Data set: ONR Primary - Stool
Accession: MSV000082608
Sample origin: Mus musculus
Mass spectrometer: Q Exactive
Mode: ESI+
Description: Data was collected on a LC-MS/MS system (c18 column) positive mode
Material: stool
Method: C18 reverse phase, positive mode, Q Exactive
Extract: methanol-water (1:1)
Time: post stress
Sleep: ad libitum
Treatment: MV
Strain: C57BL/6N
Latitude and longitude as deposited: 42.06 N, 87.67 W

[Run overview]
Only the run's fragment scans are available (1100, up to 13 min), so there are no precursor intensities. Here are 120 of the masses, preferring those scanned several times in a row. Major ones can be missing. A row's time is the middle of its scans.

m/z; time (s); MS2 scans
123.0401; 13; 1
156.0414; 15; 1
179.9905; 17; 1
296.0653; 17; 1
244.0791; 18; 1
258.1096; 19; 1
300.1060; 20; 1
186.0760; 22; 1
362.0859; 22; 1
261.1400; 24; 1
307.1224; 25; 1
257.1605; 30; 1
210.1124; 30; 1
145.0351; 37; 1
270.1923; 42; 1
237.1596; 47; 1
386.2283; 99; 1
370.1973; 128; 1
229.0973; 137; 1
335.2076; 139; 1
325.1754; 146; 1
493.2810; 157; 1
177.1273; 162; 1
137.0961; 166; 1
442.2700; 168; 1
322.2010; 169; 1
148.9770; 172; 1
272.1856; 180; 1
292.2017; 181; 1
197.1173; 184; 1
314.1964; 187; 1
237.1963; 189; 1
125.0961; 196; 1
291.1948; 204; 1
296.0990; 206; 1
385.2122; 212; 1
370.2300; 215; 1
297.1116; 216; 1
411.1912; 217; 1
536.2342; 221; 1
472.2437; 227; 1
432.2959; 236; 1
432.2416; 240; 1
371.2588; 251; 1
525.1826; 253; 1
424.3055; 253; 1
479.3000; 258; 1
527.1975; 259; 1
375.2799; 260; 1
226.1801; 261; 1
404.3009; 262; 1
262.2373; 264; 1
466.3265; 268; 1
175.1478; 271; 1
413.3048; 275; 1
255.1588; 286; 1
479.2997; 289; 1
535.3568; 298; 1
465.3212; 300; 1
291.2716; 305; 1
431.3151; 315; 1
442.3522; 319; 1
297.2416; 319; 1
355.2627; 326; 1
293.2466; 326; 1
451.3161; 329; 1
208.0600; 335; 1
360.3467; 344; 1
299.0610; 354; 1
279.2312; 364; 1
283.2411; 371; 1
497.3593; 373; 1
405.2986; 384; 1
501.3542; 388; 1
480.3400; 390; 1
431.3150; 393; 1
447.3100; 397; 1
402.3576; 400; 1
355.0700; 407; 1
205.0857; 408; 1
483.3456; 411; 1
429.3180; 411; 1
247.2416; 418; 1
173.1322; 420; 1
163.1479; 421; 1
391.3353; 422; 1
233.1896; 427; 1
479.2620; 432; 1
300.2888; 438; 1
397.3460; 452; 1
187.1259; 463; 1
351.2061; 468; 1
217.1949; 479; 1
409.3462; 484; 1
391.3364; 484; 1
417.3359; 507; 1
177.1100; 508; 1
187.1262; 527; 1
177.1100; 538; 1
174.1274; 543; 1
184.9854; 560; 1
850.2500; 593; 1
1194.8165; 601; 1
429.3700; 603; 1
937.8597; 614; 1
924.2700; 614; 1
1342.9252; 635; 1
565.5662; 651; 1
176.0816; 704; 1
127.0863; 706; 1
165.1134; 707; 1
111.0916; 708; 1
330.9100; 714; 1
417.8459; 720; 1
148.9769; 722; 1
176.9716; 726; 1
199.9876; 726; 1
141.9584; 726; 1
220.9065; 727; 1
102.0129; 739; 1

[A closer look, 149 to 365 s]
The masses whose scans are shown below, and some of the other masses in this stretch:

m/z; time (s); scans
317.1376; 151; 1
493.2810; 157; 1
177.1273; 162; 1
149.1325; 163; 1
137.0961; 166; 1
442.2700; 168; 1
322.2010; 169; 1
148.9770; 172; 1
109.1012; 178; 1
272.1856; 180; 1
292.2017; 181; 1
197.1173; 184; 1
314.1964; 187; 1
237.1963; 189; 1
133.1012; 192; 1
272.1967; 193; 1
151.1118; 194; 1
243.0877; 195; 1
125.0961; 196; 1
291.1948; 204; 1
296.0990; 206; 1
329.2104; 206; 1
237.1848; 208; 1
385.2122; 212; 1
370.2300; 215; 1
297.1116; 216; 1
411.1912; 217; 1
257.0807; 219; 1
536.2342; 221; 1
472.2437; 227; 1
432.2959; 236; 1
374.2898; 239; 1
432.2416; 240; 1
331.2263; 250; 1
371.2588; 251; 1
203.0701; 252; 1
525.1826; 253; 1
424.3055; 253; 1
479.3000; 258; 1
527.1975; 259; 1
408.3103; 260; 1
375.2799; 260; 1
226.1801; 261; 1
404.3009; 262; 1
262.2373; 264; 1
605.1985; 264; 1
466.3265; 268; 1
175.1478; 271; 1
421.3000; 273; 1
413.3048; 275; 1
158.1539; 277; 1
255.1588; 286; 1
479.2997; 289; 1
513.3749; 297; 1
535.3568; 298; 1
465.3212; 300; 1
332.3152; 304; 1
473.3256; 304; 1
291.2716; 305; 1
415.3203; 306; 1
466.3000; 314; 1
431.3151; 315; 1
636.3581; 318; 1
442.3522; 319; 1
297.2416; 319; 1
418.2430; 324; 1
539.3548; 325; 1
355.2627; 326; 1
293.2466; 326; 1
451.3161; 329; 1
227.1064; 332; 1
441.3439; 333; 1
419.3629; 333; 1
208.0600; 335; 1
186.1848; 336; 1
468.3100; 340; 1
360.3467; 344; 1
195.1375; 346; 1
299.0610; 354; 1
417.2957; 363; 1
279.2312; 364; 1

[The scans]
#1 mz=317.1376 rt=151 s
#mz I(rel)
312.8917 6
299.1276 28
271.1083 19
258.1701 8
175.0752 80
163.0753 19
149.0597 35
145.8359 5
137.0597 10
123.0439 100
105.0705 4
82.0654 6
Ion formula C18H21O5+; adduct and structure open.
Peaks: 105.0705 C8H9+ | 123.0439 C7H7O2+ loss of C11H14O3 | 137.0597 C8H9O2+ loss of C10H12O3 | 149.0597 C9H9O2+ loss of C9H12O3 | 163.0753 C10H11O2+ loss of C8H10O3 | 175.0752 C11H11O2+ loss of C7H10O3 | 299.1276 C18H19O4+ loss of H2O

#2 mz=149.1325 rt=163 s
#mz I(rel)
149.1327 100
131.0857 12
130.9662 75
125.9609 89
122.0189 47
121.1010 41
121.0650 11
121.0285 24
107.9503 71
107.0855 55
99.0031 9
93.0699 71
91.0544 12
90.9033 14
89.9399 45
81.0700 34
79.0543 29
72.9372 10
Ion formula C11H17+; adduct and structure open.

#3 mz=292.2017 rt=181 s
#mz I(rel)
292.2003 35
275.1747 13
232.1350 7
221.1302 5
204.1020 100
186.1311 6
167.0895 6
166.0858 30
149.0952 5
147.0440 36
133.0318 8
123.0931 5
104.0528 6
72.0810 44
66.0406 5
Ion formula C16H26N3O2+; adduct and structure open.
Peaks: 72.0810 C4H10N+ | 147.0440 C9H7O2+ loss of C7H19N3 | 149.0952 C10H13O+ loss of C6H13N3O | 166.0858 C9H12NO2+ loss of C7H14N2 | 204.1020 C12H14NO2+ loss of C4H12N2 | 275.1747 C16H23N2O2+ loss of NH3 | 292.2003 C16H26N3O2+ precursor

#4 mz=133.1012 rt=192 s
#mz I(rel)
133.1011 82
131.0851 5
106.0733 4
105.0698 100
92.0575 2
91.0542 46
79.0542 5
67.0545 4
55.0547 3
Ion formula C10H13+; adduct and structure open.
Peaks: 79.0542 C6H7+ loss of C4H6 | 91.0542 C7H7+ loss of C3H6 | 105.0698 C8H9+ loss of C2H4 | 133.1011 C10H13+ precursor

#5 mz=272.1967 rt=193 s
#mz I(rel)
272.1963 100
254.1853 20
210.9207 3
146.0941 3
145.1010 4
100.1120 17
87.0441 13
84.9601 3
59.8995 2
Ion formula probably C13H26N3O3+.
Peaks: 87.0441 C4H7O2+ loss of C9H19N3O | 100.1120 C6H14N+ loss of C7H12N2O3 | 145.1010 C11H13+ | 254.1853 C13H24N3O2+ loss of H2O | 272.1963 C13H26N3O3+ precursor

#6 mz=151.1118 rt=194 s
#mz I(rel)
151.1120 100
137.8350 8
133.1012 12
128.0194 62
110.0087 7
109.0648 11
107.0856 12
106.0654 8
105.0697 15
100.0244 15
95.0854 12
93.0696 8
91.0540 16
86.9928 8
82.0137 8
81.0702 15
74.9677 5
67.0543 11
Ion formula C10H15O+; adduct and structure open.

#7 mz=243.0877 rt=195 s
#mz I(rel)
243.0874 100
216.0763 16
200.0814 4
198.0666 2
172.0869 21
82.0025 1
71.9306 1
[M+H]+ of C12H10N4O2: lumichrome, Cc1cc2nc3[nH]c(=O)[nH]c(=O)c3nc2cc1C. Class: Pteridines and derivatives.
Structure candidates for C12H10N4O2 [M+H]+, most likely first: lumichrome, Cc1cc2nc3[nH]c(=O)[nH]c(=O)c3nc2cc1C: 0.95 | none of these: 0.05
Peaks: 172.0869 C10H10N3+ loss of C2HNO2 | 198.0666 C11H8N3O+ loss of CH3NO | 200.0814 C11H10N3O+ loss of HNCO | 216.0763 C11H10N3O2+ loss of HCN | 243.0874 C12H11N4O2+ precursor

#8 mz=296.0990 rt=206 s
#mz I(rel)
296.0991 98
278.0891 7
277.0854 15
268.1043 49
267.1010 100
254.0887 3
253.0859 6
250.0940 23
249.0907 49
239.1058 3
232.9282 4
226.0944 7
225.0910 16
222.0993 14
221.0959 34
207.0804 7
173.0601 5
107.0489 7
Ion formula probably C18H15O4+. The selected precursor is its M+1 isotope peak.

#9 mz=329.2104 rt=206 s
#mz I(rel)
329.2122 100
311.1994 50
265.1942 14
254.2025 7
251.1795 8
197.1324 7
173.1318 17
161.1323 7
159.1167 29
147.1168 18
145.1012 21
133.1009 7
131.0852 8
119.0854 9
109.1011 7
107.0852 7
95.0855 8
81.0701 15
Ion formula C21H29O3+; adduct and structure open.
Peaks: 81.0701 C6H9+ | 95.0855 C7H11+ | 107.0852 C8H11+ | 109.1011 C8H13+ | 119.0854 C9H11+ | 131.0852 C10H11+ loss of C11H18O3 | 133.1009 C10H13+ loss of C11H16O3 | 145.1012 C11H13+ loss of C10H16O3 | 147.1168 C11H15+ loss of C10H14O3 | 159.1167 C12H15+ loss of C9H14O3 | 161.1323 C12H17+ loss of C9H12O3 | 173.1318 C13H17+ loss of C8H12O3 | 197.1324 C15H17+ loss of C6H12O3 | 251.1795 C19H23+ loss of C2H6O3 | 254.2025 C19H26+• | 265.1942 C20H25+ loss of CH2O2 + H2O | 311.1994 C21H27O2+ loss of H2O | 329.2122 C21H29O3+ precursor

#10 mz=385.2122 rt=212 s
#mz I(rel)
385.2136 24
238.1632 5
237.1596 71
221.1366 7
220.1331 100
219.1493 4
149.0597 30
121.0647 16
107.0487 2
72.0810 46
Ion formula C22H29N2O4+; adduct and structure open.
Peaks: 72.0810 C4H10N+ | 121.0647 C8H9O+ | 149.0597 C9H9O2+ | 219.1493 C13H19N2O+ loss of C9H10O3 | 220.1331 C13H18NO2+ loss of C9H11NO2 | 237.1596 C13H21N2O2+ loss of C9H8O2 | 385.2136 C22H29N2O4+ precursor

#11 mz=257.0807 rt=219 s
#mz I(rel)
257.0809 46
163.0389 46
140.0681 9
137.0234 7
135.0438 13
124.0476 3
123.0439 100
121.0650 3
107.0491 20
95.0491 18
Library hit: Dihydrodaidzein; C15H12O4; [M+H]+; O=C1c2ccc(O)cc2OCC1c1ccc(O)cc1. Isomers are not excluded. Belongs to Isoflavonoids.
Peaks: 95.0491 C6H7O+ loss of C9H6O3 | 107.0491 C7H7O+ loss of C8H6O3 | 121.0650 C8H9O+ loss of C7H4O3 | 123.0439 C7H7O2+ loss of C8H6O2 | 135.0438 C8H7O2+ loss of C7H6O2 | 137.0234 C7H5O3+ loss of C8H8O | 163.0389 C9H7O3+ loss of C6H6O | 257.0809 C15H13O4+ precursor

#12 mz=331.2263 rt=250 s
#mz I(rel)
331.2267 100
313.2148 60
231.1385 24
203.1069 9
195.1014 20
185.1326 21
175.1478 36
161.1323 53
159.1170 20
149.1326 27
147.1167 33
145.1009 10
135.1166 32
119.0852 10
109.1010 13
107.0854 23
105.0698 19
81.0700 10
Ion formula C21H31O3+; adduct and structure open. Class: Steroids and steroid derivatives.
Peaks: 81.0700 C6H9+ | 105.0698 C8H9+ | 107.0854 C8H11+ | 109.1010 C8H13+ | 119.0852 C9H11+ | 135.1166 C10H15+ loss of C11H16O3 | 145.1009 C11H13+ loss of C10H18O3 | 147.1167 C11H15+ loss of C10H16O3 | 149.1326 C11H17+ loss of C10H14O3 | 159.1170 C12H15+ loss of C9H16O3 | 161.1323 C12H17+ loss of C9H14O3 | 175.1478 C13H19+ loss of C8H12O3 | 185.1326 C14H17+ loss of C7H14O3 | 195.1014 C11H15O3+ loss of C10H16 | 203.1069 C13H15O2+ loss of C8H16O | 231.1385 C15H19O2+ loss of C6H12O | 313.2148 C21H29O2+ loss of H2O | 331.2267 C21H31O3+ precursor

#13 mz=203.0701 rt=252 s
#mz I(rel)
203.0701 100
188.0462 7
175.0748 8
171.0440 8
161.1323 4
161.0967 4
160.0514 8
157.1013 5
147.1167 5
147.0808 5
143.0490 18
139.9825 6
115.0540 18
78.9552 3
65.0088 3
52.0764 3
Ion formula C12H11O3+; adduct and structure open.
Structure candidates for C12H12O4 [M+H-H2O]+, most likely first: Feruperic acid, COc1cc(C=CC=CC(=O)O)ccc1O: 0.09 | Niveoglaucin A, COc1c(O)cccc1C=CC=CC(=O)O: 0.05 | none of these: 0.86
Peaks: 115.0540 C9H7+ loss of C3H4O3 | 143.0490 C10H7O+ loss of C2H4O2 | 147.0808 C10H11O+ loss of C2O2 | 160.0514 C10H8O2+• | 171.0440 C11H7O2+ loss of CH4O | 175.0748 C11H11O2+ loss of CO | 188.0462 C11H8O3+• | 203.0701 C12H11O3+ precursor

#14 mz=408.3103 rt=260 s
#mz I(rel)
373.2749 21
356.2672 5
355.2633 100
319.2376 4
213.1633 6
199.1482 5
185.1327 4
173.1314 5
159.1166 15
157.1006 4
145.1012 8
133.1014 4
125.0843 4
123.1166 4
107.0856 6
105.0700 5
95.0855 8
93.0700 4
Level 3: related to the [M+NH4]+ ion of ChenoDeoxyCholic acid, CC(CCC(=O)O)C1CCC2C3C(O)CC4CC(O)CCC4(C)C3CCC12C, with -H2 (-2.0157 Da). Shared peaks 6, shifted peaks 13. That gives C24H38O4 ([M+NH4]+). Most simply two fewer hydrogens (one more ring or double bond), position undetermined. The scaffold is a hypothesis.
Peaks: 93.0700 C7H9+ | 95.0855 C7H11+ | 105.0700 C8H9+ | 107.0856 C8H11+ | 123.1166 C9H15+ | 133.1014 C10H13+ | 145.1012 C11H13+ | 157.1006 C12H13+ | 159.1166 C12H15+ | 173.1314 C13H17+ | 199.1482 C15H19+ | 213.1633 C16H21+ | 355.2633 C24H35O2+ loss of 2 H2O + NH3 | 373.2749 C24H37O3+ loss of H2O + NH3

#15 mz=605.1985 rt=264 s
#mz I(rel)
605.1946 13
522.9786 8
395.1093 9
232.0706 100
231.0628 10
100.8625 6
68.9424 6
Ion formula probably C31H34NaO11+.
Peaks: 231.0628 C11H12NaO4+ | 232.0706 C11H13NaO4+• | 395.1093 C20H20NaO7+ | 605.1946 C31H34NaO11+ precursor

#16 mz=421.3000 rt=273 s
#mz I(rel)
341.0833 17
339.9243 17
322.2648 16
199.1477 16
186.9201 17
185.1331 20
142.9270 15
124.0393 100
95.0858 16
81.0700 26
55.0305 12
Fragments with one fitting formula: 124.0393 C6H6NO2+, 95.0858 C7H11+, 81.0700 C6H9+.

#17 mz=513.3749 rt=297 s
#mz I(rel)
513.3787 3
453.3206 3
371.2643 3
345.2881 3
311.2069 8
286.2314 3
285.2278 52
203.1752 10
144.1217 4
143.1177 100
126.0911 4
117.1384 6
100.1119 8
Ion formula probably C25H49N6O5+. This ion alone may not settle the call.
Peaks: 100.1119 C6H14N+ | 117.1384 C6H17N2+ | 143.1177 C7H15N2O+ | 203.1752 C10H23N2O2+ | 285.2278 C14H29N4O2+ | 311.2069 C15H27N4O3+ | 513.3787 C25H49N6O5+ precursor

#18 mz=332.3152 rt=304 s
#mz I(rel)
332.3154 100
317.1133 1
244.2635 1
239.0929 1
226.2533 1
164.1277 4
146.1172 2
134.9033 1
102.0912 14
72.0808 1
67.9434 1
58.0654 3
Likely formula C19H42NO3 ([M]+, ion C19H42NO3+). Class: Organonitrogen compounds.
Structure candidates for C19H42NO3 [M]+, most likely first: CCCCCCCCCCCC[N+](C)(CCO)CCOCCO (in silico): 0.22 | none of these: 0.78
Peaks: 58.0654 C3H8N+ | 72.0808 C4H10N+ | 102.0912 C5H12NO+ | 146.1172 C7H16NO2+ loss of C12H26O | 164.1277 C7H18NO3+ loss of C12H24 | 226.2533 C15H32N+ loss of C4H10O3 | 244.2635 C15H34NO+ loss of C4H8O2 | 332.3154 C19H42NO3+ precursor

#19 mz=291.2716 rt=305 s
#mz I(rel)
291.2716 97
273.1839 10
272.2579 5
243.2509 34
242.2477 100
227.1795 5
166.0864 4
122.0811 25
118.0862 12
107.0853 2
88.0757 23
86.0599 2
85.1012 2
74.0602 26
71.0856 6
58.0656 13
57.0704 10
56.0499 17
Ion formula probably C16H36NO3+. The selected precursor is its M+1 isotope peak.

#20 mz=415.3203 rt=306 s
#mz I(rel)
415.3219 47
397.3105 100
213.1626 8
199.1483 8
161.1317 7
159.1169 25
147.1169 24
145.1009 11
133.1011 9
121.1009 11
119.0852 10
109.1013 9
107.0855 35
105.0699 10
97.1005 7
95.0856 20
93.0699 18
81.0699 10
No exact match. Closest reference: Muricholic acid, CC(CCC(=O)O)C1CCC2C3C(O)C(O)C4CC(O)CCC4(C)C3CCC12C ([M+H-2H2O]+ 373.2737), shifted by +42.0470 (+C3H6). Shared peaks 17, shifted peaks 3. Ion formula C27H43O3+. The formula is firmer than the structure.
Peaks: 81.0699 C6H9+ | 93.0699 C7H9+ | 95.0856 C7H11+ | 97.1005 C7H13+ | 105.0699 C8H9+ | 107.0855 C8H11+ | 109.1013 C8H13+ | 119.0852 C9H11+ | 121.1009 C9H13+ | 133.1011 C10H13+ | 145.1009 C11H13+ | 147.1169 C11H15+ | 159.1169 C12H15+ | 161.1317 C12H17+ | 199.1483 C15H19+ | 213.1626 C16H21+ | 397.3105 C27H41O2+ loss of H2O | 415.3219 C27H43O3+ precursor

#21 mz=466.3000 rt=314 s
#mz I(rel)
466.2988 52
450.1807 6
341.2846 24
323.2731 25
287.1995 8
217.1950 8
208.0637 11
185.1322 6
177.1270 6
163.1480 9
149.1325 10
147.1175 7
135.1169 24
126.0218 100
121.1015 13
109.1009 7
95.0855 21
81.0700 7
Ion formula C26H44NO4S+; adduct and structure open. Class: Steroids and steroid derivatives.
Peaks: 81.0700 C6H9+ | 95.0855 C7H11+ | 109.1009 C8H13+ | 121.1015 C9H13+ | 126.0218 C2H8NO3S+ | 135.1169 C10H15+ | 147.1175 C11H15+ | 149.1325 C11H17+ | 163.1480 C12H19+ | 177.1270 C12H17O+ | 185.1322 C14H17+ | 208.0637 C7H14NO4S+ | 217.1950 C16H25+ | 287.1995 C19H27O2+ loss of C7H17NO2S | 323.2731 C24H35+ | 341.2846 C24H37O+ loss of C2H7NO3S | 466.2988 C26H44NO4S+ precursor

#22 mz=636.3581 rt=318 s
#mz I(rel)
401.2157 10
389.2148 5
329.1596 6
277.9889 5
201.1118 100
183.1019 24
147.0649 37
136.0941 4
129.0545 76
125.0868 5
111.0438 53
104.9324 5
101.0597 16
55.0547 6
Likely formula C30H50O13 ([M+NH4]+, ion C30H54NO13+).
Structure candidates for C30H50O13 [M+NH4]+, most likely first: O=C(O)CCCCC(=O)OCCCCOC(=O)CCCCC(=O)OCCCCOC(=O)CCCCC(=O)OCCCCO (in silico): 0.19 | none of these: 0.81
Peaks: 55.0547 C4H7+ | 101.0597 C5H9O2+ | 111.0438 C6H7O2+ | 129.0545 C6H9O3+ | 147.0649 C6H11O4+ | 183.1019 C10H15O3+ | 201.1118 C10H17O4+ | 329.1596 C16H25O7+ | 401.2157 C20H33O8+

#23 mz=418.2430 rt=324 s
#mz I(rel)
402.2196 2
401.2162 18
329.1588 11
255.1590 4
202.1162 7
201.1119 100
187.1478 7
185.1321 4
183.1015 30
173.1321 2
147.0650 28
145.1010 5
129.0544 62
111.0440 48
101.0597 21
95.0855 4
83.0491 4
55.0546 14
Tentative: (AA-BD)2 cylic (C20H32O8, [M+NH4]+), O=C1CCCCC(=O)OCCCCOC(=O)CCCCC(=O)OCCCCO1, or a close isomer.
Peaks: 55.0546 C4H7+ | 83.0491 C5H7O+ | 101.0597 C5H9O2+ | 111.0440 C6H7O2+ | 129.0544 C6H9O3+ | 147.0650 C6H11O4+ | 183.1015 C10H15O3+ | 201.1119 C10H17O4+ | 255.1590 C14H23O4+ loss of C6H13NO4 | 401.2162 C20H33O8+ loss of NH3

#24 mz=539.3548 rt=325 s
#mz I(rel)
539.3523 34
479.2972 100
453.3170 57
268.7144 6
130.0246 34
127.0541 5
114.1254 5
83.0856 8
Ion formula probably C26H47N6O6+.
Peaks: 83.0856 C6H11+ | 127.0541 C10H7+ | 130.0246 C3H4N3O3+ | 453.3170 C22H41N6O4+ loss of C4H6O2 | 479.2972 C23H39N6O5+ loss of C3H8O | 539.3523 C26H47N6O6+ precursor

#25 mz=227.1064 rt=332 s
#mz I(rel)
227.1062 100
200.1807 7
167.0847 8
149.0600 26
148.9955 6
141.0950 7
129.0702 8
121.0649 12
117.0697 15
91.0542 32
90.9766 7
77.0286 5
Ion formula C15H15O2+; adduct and structure open.
Peaks: 91.0542 C7H7+ loss of C8H8O2 | 117.0697 C9H9+ loss of C6H6O2 | 121.0649 C8H9O+ loss of C7H6O | 129.0702 C10H9+ loss of C5H6O2 | 149.0600 C9H9O2+ loss of C6H6 | 167.0847 C13H11+ loss of C2H4O2 | 227.1062 C15H15O2+ precursor

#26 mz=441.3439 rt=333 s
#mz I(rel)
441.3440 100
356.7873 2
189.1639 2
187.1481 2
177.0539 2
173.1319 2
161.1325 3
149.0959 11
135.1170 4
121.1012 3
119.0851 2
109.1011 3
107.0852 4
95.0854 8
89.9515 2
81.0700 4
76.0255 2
Ion formula C26H46N2NaO2+; adduct and structure open. This ion alone may not settle the call.
Peaks: 81.0700 C6H9+ | 95.0854 C7H11+ | 107.0852 C8H11+ | 109.1011 C8H13+ | 119.0851 C9H11+ | 121.1012 C9H13+ | 135.1170 C10H15+ | 149.0959 C10H13O+ | 161.1325 C12H17+ | 173.1319 C13H17+ | 187.1481 C14H19+ | 189.1639 C14H21+ | 441.3440 C26H46N2NaO2+ precursor

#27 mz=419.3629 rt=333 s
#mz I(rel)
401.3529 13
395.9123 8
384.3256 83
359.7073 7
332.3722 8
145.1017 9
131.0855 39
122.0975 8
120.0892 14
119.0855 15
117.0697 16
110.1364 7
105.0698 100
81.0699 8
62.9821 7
Likely formula C26H46N2O2 ([M+H]+, ion C26H47N2O2+).
Peaks: 81.0699 C6H9+ | 105.0698 C8H9+ | 117.0697 C9H9+ | 119.0855 C9H11+ | 131.0855 C10H11+ | 145.1017 C11H13+ | 384.3256 C26H42NO+ loss of H2O + NH3 | 401.3529 C26H45N2O+ loss of H2O

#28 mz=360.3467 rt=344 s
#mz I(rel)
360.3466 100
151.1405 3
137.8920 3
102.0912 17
Ion formula probably C21H46NO3+.
Peaks: 102.0912 C5H12NO+ | 360.3466 C21H46NO3+ precursor

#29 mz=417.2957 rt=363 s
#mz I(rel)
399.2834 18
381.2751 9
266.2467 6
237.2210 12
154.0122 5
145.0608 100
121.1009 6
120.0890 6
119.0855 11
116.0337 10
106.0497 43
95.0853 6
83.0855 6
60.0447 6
Likely formula C21H40N2O6 ([M+H]+, ion C21H41N2O6+). Class: Carboxylic acids and derivatives.
Structure candidates for C21H40N2O6 [M+H]+, most likely first: CCCCCCCCCCCCCC(O)CC(=O)NCC(=O)NC(CO)C(=O)O (in silico): 0.15 | CC(C)CCCCCCCCCCC(O)CC(=O)NCC(=O)NC(CO)C(=O)O (in silico): 0.06 | none of these: 0.79
Peaks: 60.0447 C2H6NO+ | 83.0855 C6H11+ | 95.0853 C7H11+ | 106.0497 C3H8NO3+ | 116.0337 C4H6NO3+ | 119.0855 C9H11+ | 121.1009 C9H13+ | 145.0608 C5H9N2O3+ | 237.2210 C16H29O+ loss of C5H12N2O5 | 266.2467 C17H32NO+ loss of C4H9NO5 | 381.2751 C21H37N2O4+ loss of 2 H2O | 399.2834 C21H39N2O5+ loss of H2O

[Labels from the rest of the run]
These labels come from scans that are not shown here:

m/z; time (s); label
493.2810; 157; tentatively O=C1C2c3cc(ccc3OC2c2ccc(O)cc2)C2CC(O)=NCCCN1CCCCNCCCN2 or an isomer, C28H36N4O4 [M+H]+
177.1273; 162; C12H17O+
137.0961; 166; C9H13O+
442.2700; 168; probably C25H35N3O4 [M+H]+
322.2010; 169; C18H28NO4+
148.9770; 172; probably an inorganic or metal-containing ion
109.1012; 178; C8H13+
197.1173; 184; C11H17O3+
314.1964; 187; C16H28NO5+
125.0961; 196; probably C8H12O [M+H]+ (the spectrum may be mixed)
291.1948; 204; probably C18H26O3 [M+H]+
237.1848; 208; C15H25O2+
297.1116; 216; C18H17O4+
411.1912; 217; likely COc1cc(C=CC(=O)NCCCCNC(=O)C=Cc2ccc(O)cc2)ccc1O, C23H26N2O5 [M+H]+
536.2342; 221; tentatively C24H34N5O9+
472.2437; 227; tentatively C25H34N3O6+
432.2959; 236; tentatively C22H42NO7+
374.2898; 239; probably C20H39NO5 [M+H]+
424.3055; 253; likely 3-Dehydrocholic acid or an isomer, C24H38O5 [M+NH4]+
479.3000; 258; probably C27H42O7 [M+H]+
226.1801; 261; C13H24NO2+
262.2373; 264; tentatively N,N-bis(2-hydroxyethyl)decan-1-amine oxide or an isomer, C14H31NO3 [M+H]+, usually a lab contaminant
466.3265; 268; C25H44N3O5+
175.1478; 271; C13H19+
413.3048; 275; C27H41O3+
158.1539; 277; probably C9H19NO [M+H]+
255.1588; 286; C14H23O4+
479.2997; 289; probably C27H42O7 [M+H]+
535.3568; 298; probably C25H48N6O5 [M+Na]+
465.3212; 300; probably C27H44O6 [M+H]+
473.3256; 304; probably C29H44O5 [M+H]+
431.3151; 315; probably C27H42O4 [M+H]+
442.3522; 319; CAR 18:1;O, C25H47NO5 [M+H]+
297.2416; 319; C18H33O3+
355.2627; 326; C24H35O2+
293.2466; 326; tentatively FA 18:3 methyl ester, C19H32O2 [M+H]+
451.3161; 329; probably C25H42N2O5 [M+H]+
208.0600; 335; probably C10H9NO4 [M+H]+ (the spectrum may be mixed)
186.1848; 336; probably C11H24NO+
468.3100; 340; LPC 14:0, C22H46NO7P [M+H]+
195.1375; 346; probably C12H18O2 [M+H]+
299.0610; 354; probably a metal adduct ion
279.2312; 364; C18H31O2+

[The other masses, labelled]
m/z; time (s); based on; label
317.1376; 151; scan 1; C18H21O5+
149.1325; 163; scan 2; probably C11H17+
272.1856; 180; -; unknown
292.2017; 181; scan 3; C16H26N3O2+
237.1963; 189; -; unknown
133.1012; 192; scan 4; C10H13+
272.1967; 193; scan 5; tentatively C13H26N3O3+
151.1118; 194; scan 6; probably C10H15O+
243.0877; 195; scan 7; lumichrome, C12H10N4O2 [M+H]+
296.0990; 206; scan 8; perhaps an isotope peak of C18H15O4+
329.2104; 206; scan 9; C21H29O3+
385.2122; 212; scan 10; C22H29N2O4+
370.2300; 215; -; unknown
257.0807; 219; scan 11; putatively Dihydrodaidzein, C15H12O4 [M+H]+
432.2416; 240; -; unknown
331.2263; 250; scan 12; C21H31O3+
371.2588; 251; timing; probably [M+H-2H2O]+ of the molecule that gives 424.3055 (likely 3-Dehydrocholic acid or an isomer)
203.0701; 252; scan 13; C12H11O3+
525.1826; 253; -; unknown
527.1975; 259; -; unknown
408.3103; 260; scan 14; probably C24H38O4 [M+NH4]+
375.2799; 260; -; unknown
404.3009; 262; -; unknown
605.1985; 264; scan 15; tentatively C31H34NaO11+
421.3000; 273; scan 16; unknown
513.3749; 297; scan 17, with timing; probably [M+H]+ of the molecule that gives 535.3568 (C25H48N6O5)
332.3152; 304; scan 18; probably C19H42NO3 [M]+
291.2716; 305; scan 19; perhaps an isotope peak of C16H36NO3+
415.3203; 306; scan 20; C27H43O3+
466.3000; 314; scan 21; C26H44NO4S+
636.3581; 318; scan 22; probably C30H50O13 [M+NH4]+
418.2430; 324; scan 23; tentatively (AA-BD)2 cylic or an isomer, C20H32O8 [M+NH4]+, usually a lab contaminant
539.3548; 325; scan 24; tentatively C26H47N6O6+
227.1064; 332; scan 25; C15H15O2+
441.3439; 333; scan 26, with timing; probably [M+Na]+ of the molecule that gives 419.3629 (C26H46N2O2)
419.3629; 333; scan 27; probably C26H46N2O2 [M+H]+
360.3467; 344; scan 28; tentatively C21H46NO3+
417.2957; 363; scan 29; probably C21H40N2O6 [M+H]+

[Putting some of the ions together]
- At 253 s, 2 masses probably come from one molecule, likely 3-Dehydrocholic acid or an isomer (C24H38O5): 424.3055 [M+NH4]+ and 371.2588 [M+H-2H2O]+.
- At 298 s, 2 masses probably come from one molecule, C25H48N6O5: 535.3568 [M+Na]+ and 513.3749 [M+H]+.
- At 333 s, 2 masses probably come from one molecule, C26H46N2O2: 419.3629 [M+H]+ and 441.3439 [M+Na]+.